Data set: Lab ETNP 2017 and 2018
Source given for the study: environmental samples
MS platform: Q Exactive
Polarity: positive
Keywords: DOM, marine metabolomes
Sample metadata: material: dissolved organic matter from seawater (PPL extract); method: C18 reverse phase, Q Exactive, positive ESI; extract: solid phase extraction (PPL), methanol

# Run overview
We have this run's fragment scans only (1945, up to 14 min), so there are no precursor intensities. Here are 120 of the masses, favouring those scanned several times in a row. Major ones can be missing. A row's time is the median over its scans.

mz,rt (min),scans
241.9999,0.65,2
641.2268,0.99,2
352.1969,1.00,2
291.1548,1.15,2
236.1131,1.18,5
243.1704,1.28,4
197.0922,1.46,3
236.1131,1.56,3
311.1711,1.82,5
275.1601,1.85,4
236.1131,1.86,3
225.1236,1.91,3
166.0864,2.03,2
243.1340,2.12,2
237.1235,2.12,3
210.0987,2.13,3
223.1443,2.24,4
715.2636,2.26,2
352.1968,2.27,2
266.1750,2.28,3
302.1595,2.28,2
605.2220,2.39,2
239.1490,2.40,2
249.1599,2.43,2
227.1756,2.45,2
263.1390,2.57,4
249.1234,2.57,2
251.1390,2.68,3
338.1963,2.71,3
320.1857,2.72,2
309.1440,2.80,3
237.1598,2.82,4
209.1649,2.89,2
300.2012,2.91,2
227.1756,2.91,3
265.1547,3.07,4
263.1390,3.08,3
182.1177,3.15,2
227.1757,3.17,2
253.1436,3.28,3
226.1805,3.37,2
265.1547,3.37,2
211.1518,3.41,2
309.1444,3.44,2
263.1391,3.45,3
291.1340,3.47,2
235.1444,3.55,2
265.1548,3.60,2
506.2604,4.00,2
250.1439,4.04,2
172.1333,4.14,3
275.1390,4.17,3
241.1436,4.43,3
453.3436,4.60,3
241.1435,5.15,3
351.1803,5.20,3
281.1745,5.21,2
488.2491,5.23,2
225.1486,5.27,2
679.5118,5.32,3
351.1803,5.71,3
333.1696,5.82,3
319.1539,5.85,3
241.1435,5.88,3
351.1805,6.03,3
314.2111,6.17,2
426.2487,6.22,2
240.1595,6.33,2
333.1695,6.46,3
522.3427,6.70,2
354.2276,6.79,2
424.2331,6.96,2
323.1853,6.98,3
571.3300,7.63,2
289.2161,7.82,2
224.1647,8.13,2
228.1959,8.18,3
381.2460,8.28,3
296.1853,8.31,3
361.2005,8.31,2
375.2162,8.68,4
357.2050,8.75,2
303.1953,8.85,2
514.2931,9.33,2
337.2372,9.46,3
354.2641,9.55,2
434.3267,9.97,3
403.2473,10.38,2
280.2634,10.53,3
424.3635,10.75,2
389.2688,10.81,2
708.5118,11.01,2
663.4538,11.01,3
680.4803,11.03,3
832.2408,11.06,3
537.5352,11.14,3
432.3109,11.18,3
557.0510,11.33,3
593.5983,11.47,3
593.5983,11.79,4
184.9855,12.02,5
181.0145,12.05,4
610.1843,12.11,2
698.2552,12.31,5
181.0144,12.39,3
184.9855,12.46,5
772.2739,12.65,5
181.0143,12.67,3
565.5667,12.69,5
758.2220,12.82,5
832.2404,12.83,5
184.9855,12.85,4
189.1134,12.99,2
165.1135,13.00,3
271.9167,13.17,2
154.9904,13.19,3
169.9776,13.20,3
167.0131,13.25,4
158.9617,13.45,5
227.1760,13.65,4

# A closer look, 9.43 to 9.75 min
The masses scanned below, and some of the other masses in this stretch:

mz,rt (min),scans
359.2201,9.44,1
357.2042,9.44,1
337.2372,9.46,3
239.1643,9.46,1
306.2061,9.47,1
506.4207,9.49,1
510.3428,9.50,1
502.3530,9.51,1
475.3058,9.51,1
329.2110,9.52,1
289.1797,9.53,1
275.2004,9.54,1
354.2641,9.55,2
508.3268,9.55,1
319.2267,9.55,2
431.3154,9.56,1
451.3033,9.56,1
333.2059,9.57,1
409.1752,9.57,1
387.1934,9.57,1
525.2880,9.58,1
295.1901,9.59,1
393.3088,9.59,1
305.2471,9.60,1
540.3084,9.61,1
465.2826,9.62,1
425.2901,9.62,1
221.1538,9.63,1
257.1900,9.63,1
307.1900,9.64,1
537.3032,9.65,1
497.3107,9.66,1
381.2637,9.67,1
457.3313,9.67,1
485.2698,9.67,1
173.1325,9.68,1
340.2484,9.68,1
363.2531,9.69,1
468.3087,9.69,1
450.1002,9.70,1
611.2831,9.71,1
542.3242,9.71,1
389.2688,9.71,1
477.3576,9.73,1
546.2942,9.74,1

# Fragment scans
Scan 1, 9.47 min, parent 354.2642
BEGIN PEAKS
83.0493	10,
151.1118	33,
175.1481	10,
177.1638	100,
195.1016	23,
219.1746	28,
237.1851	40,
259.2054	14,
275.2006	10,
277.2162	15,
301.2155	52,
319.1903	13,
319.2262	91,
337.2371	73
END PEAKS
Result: C20H36NO4+; most likely C20H32O4 as [M+NH4]+. No structure assigned.
Peaks: 337.2371 = C20H33O4+ | 319.2262 = C20H31O3+ | 301.2155 = C20H29O2+ | 277.2162 = C18H29O2+ | 275.2006 = C18H27O2+ | 259.2054 = C18H27O+ | 237.1851 = C15H25O2+ | 219.1746 = C15H23O+ | 195.1016 = C11H15O3+ | 177.1638 = C13H21+ | 175.1481 = C13H19+ | 151.1118 = C10H15O+ | 83.0493 = C5H7O+

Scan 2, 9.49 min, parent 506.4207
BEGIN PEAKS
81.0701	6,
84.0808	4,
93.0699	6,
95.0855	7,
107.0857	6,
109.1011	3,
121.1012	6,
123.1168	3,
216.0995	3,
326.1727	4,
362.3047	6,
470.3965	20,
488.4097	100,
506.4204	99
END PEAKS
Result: The ion is C31H56NO4+.
Peaks: 506.4204 = C31H56NO4+ precursor | 488.4097 = C31H54NO3+ | 362.3047 = C23H40NO2+ | 107.0857 = C8H11+ | 95.0855 = C7H11+ | 93.0699 = C7H9+ | 81.0701 = C6H9+

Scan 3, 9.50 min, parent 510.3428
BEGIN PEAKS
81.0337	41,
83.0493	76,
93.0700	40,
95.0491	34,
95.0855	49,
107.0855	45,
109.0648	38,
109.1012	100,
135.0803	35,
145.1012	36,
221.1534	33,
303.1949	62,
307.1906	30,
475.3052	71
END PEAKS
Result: C28H48NO7+; most likely C28H44O7 as [M+NH4]+. No structure assigned.
Peaks: 475.3052 = C28H43O6+ | 307.1906 = C18H27O4+ | 303.1949 = C19H27O3+ | 221.1534 = C14H21O2+ | 135.0803 = C9H11O+ | 109.1012 = C8H13+ | 109.0648 = C7H9O+ | 107.0855 = C8H11+ | 95.0855 = C7H11+ | 95.0491 = C6H7O+ | 93.0700 = C7H9+ | 83.0493 = C5H7O+ | 81.0337 = C5H5O+

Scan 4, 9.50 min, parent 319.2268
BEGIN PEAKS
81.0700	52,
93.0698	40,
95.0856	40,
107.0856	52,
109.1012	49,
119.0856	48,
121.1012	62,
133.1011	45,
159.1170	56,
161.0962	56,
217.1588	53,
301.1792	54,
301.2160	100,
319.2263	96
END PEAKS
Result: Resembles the [M+H]+ spectrum of 6-Oxocativic acid (CC1=CC(=O)C2C(C)(C)CCCC2(C)C1CCC(C)CC(=O)O, m/z 321.2424); the precursor differs by -H2. Formula C20H30O3, [M+H]+. Treat the relationship as a lead only.
Peaks: 319.2263 = C20H31O3+ precursor | 301.2160 = C20H29O2+ | 161.0962 = C11H13O+ | 119.0856 = C9H11+ | 109.1012 = C8H13+ | 107.0856 = C8H11+ | 95.0856 = C7H11+ | 93.0698 = C7H9+ | 81.0700 = C6H9+

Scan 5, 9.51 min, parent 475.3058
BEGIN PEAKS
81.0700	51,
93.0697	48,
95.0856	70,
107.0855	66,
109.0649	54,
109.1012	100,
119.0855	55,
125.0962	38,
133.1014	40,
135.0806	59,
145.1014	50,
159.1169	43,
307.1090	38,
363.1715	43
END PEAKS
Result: Appears at about the same time as scan 3, and the two masses fit one molecule, C28H44O7, as [M+NH4]+ there and [M+H-H2O]+ here. That would make the ion C28H43O6+.
Peaks: 135.0806 = C9H11O+ | 125.0962 = C8H13O+ | 119.0855 = C9H11+ | 109.1012 = C8H13+ | 109.0649 = C7H9O+ | 107.0855 = C8H11+ | 95.0856 = C7H11+ | 93.0697 = C7H9+ | 81.0700 = C6H9+

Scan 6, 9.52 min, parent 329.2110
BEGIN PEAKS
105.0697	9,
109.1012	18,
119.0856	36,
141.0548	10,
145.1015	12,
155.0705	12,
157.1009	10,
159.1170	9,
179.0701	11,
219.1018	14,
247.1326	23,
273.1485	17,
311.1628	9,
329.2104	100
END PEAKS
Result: The ion is C21H29O3+.
Peaks: 329.2104 = C21H29O3+ precursor | 273.1485 = C17H21O3+ | 247.1326 = C15H19O3+ | 219.1018 = C13H15O3+ | 179.0701 = C10H11O3+ | 157.1009 = C12H13+ | 155.0705 = C8H11O3+ | 141.0548 = C7H9O3+ | 119.0856 = C9H11+ | 109.1012 = C8H13+ | 105.0697 = C8H9+

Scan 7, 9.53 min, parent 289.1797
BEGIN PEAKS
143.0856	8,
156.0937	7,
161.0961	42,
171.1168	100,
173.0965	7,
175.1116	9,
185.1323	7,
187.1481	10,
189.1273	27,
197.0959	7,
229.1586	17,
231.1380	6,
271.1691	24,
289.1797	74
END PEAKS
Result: The ion is C18H25O3+.
Peaks: 289.1797 = C18H25O3+ precursor | 271.1691 = C18H23O2+ | 231.1380 = C15H19O2+ | 229.1586 = C16H21O+ | 189.1273 = C13H17O+ | 187.1481 = C14H19+ | 185.1323 = C14H17+ | 175.1116 = C12H15O+ | 173.0965 = C12H13O+ | 171.1168 = C13H15+ | 161.0961 = C11H13O+ | 143.0856 = C11H11+

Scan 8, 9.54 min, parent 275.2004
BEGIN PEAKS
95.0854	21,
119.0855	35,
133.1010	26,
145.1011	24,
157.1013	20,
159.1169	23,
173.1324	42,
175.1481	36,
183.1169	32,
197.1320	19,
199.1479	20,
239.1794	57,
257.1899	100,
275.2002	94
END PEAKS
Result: C18H27O2+; most likely C18H26O2 as [M+H]+. No structure assigned.
Peaks: 275.2002 = C18H27O2+ precursor | 257.1899 = C18H25O+ | 239.1794 = C18H23+ | 199.1479 = C15H19+ | 197.1320 = C15H17+ | 175.1481 = C13H19+ | 173.1324 = C13H17+ | 157.1013 = C12H13+ | 119.0855 = C9H11+ | 95.0854 = C7H11+
Ranked candidates for C18H26O2 [M+H]+: 41% Nandrolone, CC12CCC3C4CCC(=O)C=C4CCC3C1CCC2O | 59% other

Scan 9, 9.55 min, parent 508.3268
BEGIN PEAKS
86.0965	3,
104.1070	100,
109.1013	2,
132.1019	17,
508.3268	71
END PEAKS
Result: The ion is C28H46NO7+.
Peaks: 508.3268 = C28H46NO7+ precursor | 132.1019 = C6H14NO2+ | 104.1070 = C5H14NO+

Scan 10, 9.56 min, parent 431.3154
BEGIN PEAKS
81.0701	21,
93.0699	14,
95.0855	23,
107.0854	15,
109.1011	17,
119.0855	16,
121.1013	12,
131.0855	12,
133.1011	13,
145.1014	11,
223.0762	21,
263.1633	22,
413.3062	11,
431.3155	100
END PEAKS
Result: The ion is C27H43O4+.
Peaks: 431.3155 = C27H43O4+ precursor | 413.3062 = C27H41O3+ | 263.1633 = C16H23O3+ | 131.0855 = C10H11+ | 119.0855 = C9H11+ | 109.1011 = C8H13+ | 107.0854 = C8H11+ | 95.0855 = C7H11+ | 93.0699 = C7H9+ | 81.0701 = C6H9+

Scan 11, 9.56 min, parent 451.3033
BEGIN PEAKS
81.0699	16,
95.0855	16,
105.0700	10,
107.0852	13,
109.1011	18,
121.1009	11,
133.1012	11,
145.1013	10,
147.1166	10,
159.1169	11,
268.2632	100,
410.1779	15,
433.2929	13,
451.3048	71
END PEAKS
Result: Losses from the precursor: H2O to 433.2929. Fragments with one fitting formula: 147.1166 C11H15+, 109.1011 C8H13+, 107.0852 C8H11+, 105.0700 C8H9+, 95.0855 C7H11+, 81.0699 C6H9+.

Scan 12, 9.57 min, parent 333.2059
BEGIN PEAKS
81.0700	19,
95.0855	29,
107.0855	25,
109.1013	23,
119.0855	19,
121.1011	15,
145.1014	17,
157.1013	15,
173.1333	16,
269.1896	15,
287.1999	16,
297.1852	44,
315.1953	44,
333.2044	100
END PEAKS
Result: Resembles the [M+H-H2O]+ spectrum of 12,15-dihydroxy-7-methyl-8-oxabicyclo[11.3.0]hexadeca-2,10-dien-9-one (CC1CCCC=CC2CC(O)CC2C(O)C=CC(=O)O1, m/z 263.1642); the precursor differs by +C4H6O. That gives C20H29O4+. The scaffold is a hypothesis.
Peaks: 333.2044 = C20H29O4+ precursor | 315.1953 = C20H27O3+ | 297.1852 = C20H25O2+ | 287.1999 = C19H27O2+ | 269.1896 = C19H25O+ | 173.1333 = C13H17+ | 157.1013 = C12H13+ | 119.0855 = C9H11+ | 109.1013 = C8H13+ | 107.0855 = C8H11+ | 95.0855 = C7H11+ | 81.0700 = C6H9+

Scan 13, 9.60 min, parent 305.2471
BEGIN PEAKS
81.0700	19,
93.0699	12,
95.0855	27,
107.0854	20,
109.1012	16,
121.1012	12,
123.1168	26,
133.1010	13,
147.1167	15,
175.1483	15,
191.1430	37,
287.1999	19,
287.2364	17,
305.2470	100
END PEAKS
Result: The ion is C20H33O2+.
Peaks: 305.2470 = C20H33O2+ precursor | 287.2364 = C20H31O+ | 191.1430 = C13H19O+ | 175.1483 = C13H19+ | 147.1167 = C11H15+ | 123.1168 = C9H15+ | 109.1012 = C8H13+ | 107.0854 = C8H11+ | 95.0855 = C7H11+ | 93.0699 = C7H9+ | 81.0700 = C6H9+

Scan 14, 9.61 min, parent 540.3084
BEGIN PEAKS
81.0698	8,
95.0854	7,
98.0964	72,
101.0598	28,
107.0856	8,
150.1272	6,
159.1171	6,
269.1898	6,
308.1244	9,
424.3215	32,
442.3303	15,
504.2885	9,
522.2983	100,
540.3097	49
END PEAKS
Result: Losses from the precursor: H2O to 522.2983, H3PO4 to 442.3303. Ranked ion formulas (unconfirmed): C28H47NO7P+, score 0.82; C33H43NNaO4+, score 0.12. The first would be C28H46NO7P as [M+H]+. Under C28H47NO7P+: peaks explained: 522.2983 C28H45NO6P+, 504.2885 C28H43NO5P+, 442.3303 C28H44NO3+, 269.1898 C19H25O+, 150.1272 C10H16N+, 107.0856 C8H11+, 101.0598 C5H9O2+, 98.0964 C6H12N+, 95.0854 C7H11+, 81.0698 C6H9+.

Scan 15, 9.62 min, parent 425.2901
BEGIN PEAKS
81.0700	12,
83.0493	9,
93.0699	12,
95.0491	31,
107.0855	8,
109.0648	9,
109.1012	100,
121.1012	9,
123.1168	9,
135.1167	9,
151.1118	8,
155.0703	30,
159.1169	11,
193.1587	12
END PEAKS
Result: The ion is C24H41O6+.
Peaks: 193.1587 = C13H21O+ | 155.0703 = C8H11O3+ | 151.1118 = C10H15O+ | 135.1167 = C10H15+ | 123.1168 = C9H15+ | 109.1012 = C8H13+ | 109.0648 = C7H9O+ | 107.0855 = C8H11+ | 95.0491 = C6H7O+ | 93.0699 = C7H9+ | 83.0493 = C5H7O+ | 81.0700 = C6H9+

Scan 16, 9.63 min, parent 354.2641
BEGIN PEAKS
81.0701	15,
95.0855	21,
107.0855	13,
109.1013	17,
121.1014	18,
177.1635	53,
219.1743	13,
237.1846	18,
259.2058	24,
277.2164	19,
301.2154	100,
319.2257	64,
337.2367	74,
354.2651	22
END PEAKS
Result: C20H36NO4+; most likely C20H32O4 as [M+NH4]+. No structure assigned.
Peaks: 354.2651 = C20H36NO4+ precursor | 337.2367 = C20H33O4+ | 319.2257 = C20H31O3+ | 301.2154 = C20H29O2+ | 277.2164 = C18H29O2+ | 259.2058 = C18H27O+ | 237.1846 = C15H25O2+ | 219.1743 = C15H23O+ | 177.1635 = C13H21+ | 109.1013 = C8H13+ | 107.0855 = C8H11+ | 95.0855 = C7H11+ | 81.0701 = C6H9+

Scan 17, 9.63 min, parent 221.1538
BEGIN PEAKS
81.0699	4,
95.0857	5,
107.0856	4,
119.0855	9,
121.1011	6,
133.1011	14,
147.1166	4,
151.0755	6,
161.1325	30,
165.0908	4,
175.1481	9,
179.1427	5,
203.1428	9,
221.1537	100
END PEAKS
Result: The ion is C14H21O2+.
Peaks: 221.1537 = C14H21O2+ precursor | 203.1428 = C14H19O+ | 179.1427 = C12H19O+ | 175.1481 = C13H19+ | 165.0908 = C10H13O2+ | 161.1325 = C12H17+ | 151.0755 = C9H11O2+ | 147.1166 = C11H15+ | 119.0855 = C9H11+ | 107.0856 = C8H11+ | 95.0857 = C7H11+ | 81.0699 = C6H9+

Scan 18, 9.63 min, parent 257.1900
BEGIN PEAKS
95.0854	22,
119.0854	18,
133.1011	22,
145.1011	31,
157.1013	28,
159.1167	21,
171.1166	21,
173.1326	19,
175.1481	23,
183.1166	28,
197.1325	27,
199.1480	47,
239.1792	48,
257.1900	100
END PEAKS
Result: The ion is C18H25O+.
Peaks: 257.1900 = C18H25O+ precursor | 239.1792 = C18H23+ | 199.1480 = C15H19+ | 197.1325 = C15H17+ | 183.1166 = C14H15+ | 175.1481 = C13H19+ | 173.1326 = C13H17+ | 171.1166 = C13H15+ | 157.1013 = C12H13+ | 119.0854 = C9H11+ | 95.0854 = C7H11+

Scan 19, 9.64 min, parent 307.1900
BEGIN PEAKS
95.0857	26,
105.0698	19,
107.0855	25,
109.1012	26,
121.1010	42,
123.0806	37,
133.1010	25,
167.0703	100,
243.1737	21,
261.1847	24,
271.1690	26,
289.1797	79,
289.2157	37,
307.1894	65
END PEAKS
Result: The ion is C18H27O4+.
Peaks: 307.1894 = C18H27O4+ precursor | 289.1797 = C18H25O3+ | 271.1690 = C18H23O2+ | 261.1847 = C17H25O2+ | 243.1737 = C17H23O+ | 167.0703 = C9H11O3+ | 123.0806 = C8H11O+ | 109.1012 = C8H13+ | 107.0855 = C8H11+ | 105.0698 = C8H9+ | 95.0857 = C7H11+

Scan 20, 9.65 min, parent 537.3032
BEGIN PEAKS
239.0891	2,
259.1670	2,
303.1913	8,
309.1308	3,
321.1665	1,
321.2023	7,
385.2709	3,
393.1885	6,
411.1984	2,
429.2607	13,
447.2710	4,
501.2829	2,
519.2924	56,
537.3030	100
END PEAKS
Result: C27H46NaO9+; most likely C27H46O9 as [M+Na]+. No structure assigned.
Peaks: 537.3030 = C27H46NaO9+ precursor | 519.2924 = C27H44NaO8+ | 447.2710 = C24H40NaO6+ | 429.2607 = C24H38NaO5+ | 393.1885 = C19H30NaO7+ | 385.2709 = C23H38NaO3+ | 321.2023 = C17H30NaO4+ | 309.1308 = C14H22NaO6+ | 259.1670 = C15H24NaO2+

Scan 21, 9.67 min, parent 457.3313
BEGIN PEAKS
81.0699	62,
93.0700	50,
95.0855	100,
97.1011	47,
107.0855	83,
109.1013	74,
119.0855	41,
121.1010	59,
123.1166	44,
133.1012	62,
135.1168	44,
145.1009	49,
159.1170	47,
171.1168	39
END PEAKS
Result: The ion is C29H45O4+.
Peaks: 171.1168 = C13H15+ | 135.1168 = C10H15+ | 123.1166 = C9H15+ | 119.0855 = C9H11+ | 109.1013 = C8H13+ | 107.0855 = C8H11+ | 97.1011 = C7H13+ | 95.0855 = C7H11+ | 93.0700 = C7H9+ | 81.0699 = C6H9+

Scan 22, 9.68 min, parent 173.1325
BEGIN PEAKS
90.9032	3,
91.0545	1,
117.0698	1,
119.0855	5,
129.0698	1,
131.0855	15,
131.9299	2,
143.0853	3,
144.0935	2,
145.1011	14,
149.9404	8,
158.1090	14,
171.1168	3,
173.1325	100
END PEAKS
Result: The ion is C13H17+.
Peaks: 173.1325 = C13H17+ precursor | 158.1090 = C12H14+• | 144.0935 = C11H12+• | 143.0853 = C11H11+ | 131.0855 = C10H11+ | 129.0698 = C10H9+ | 119.0855 = C9H11+ | 117.0698 = C9H9+ | 91.0545 = C7H7+

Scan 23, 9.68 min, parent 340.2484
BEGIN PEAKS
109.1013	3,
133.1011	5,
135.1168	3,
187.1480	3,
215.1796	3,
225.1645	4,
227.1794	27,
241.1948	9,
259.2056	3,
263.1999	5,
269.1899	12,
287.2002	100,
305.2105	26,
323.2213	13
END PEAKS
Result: C19H34NO4+; most likely C19H30O4 as [M+NH4]+. No structure assigned.
Peaks: 323.2213 = C19H31O4+ | 305.2105 = C19H29O3+ | 287.2002 = C19H27O2+ | 269.1899 = C19H25O+ | 263.1999 = C17H27O2+ | 241.1948 = C18H25+ | 227.1794 = C17H23+

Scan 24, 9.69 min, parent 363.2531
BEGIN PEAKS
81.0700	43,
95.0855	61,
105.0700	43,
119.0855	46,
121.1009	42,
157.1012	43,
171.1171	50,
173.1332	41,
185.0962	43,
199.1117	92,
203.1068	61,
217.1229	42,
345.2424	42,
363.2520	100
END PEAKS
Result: The ion is C22H35O4+.
Peaks: 363.2520 = C22H35O4+ precursor | 345.2424 = C22H33O3+ | 217.1229 = C14H17O2+ | 203.1068 = C13H15O2+ | 199.1117 = C14H15O+ | 185.0962 = C13H13O+ | 173.1332 = C13H17+ | 171.1171 = C13H15+ | 157.1012 = C12H13+ | 119.0855 = C9H11+ | 105.0700 = C8H9+ | 95.0855 = C7H11+ | 81.0700 = C6H9+

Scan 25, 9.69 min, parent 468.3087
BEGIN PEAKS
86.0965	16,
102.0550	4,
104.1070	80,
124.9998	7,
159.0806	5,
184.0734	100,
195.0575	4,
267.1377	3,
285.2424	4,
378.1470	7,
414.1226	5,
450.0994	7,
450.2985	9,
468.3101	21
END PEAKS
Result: LPC 14:0, C22H46NO7P, [M+H]+; lysophosphatidylcholine by its class-specific fragments. The spectrum gives chain length, not branching or attachment site.
Peaks: 468.3101 = C22H47NO7P+ precursor | 450.2985 = C22H45NO6P+ | 184.0734 = C5H15NO4P+ | 159.0806 = C11H11O+ | 124.9998 = C2H6O4P+ | 104.1070 = C5H14NO+ | 102.0550 = C4H8NO2+ | 86.0965 = C5H12N+

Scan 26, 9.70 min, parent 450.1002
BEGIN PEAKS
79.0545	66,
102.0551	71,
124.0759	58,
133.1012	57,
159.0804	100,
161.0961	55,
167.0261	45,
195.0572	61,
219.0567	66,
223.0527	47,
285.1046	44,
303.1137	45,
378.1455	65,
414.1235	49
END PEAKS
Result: Losses from the precursor: HCl to 414.1235. Fragments with one fitting formula: 124.0759 C7H10NO+, 102.0551 C4H8NO2+, 79.0545 C6H7+.

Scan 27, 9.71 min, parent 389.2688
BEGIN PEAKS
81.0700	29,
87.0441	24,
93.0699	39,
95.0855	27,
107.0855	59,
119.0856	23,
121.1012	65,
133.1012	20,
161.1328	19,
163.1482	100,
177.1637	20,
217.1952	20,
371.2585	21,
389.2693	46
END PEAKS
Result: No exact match. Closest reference: Bufalin, CC12CCC(O)CC1CCC1C2CCC2(C)C(c3ccc(=O)oc3)CCC12O ([M+H]+ 387.2530), shifted by +2.0157 (+H2). Likely C24H36O4, observed as [M+H]+. The scaffold is a hypothesis.
Peaks: 389.2693 = C24H37O4+ precursor | 371.2585 = C24H35O3+ | 177.1637 = C13H21+ | 163.1482 = C12H19+ | 161.1328 = C12H17+ | 119.0856 = C9H11+ | 107.0855 = C8H11+ | 95.0855 = C7H11+ | 93.0699 = C7H9+ | 81.0700 = C6H9+

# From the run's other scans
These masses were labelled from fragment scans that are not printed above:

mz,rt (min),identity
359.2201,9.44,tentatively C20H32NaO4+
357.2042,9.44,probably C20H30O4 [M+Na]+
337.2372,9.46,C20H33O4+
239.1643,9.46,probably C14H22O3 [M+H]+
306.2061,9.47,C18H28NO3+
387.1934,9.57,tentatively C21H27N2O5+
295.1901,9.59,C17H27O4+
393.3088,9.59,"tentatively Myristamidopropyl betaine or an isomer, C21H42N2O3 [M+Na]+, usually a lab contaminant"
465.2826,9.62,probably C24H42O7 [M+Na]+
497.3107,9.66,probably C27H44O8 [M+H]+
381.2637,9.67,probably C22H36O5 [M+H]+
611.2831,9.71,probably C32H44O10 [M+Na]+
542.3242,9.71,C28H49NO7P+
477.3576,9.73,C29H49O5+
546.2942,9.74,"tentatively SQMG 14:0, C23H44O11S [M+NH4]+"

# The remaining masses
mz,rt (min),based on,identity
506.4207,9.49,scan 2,C31H56NO4+
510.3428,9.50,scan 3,probably C28H44O7 [M+NH4]+
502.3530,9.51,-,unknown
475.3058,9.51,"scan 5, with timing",probably [M+H-H2O]+ of the molecule that gives 510.3428 (C28H44O7)
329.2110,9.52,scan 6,C21H29O3+
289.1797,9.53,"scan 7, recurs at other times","C18H25O3+ (perhaps background, or a peak's tail)"
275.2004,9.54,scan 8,probably C18H26O2 [M+H]+
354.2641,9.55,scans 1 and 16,probably C20H32O4 [M+NH4]+
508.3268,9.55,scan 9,C28H46NO7+
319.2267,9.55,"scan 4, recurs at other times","probably C20H30O3 [M+H]+ (perhaps background, or a peak's tail)"
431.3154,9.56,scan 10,C27H43O4+
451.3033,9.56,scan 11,unknown
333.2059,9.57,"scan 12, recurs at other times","C20H29O4+ (perhaps background, or a peak's tail)"
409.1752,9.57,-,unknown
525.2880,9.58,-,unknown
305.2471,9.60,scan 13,C20H33O2+
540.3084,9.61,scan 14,unknown
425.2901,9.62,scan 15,C24H41O6+
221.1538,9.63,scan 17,C14H21O2+
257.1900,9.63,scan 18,C18H25O+
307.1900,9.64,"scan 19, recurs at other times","C18H27O4+ (perhaps background, or a peak's tail)"
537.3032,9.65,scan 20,probably C27H46O9 [M+Na]+
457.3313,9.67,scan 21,C29H45O4+
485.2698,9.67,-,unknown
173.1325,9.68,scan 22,C13H17+
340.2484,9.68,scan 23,probably C19H30O4 [M+NH4]+
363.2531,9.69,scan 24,C22H35O4+
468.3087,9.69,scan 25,"LPC 14:0, C22H46NO7P [M+H]+"
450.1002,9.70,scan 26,unknown
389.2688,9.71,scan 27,probably C24H36O4 [M+H]+

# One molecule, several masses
- At 9.50 min, 2 masses probably come from one molecule, C28H44O7: 510.3428 [M+NH4]+ and 475.3058 [M+H-H2O]+.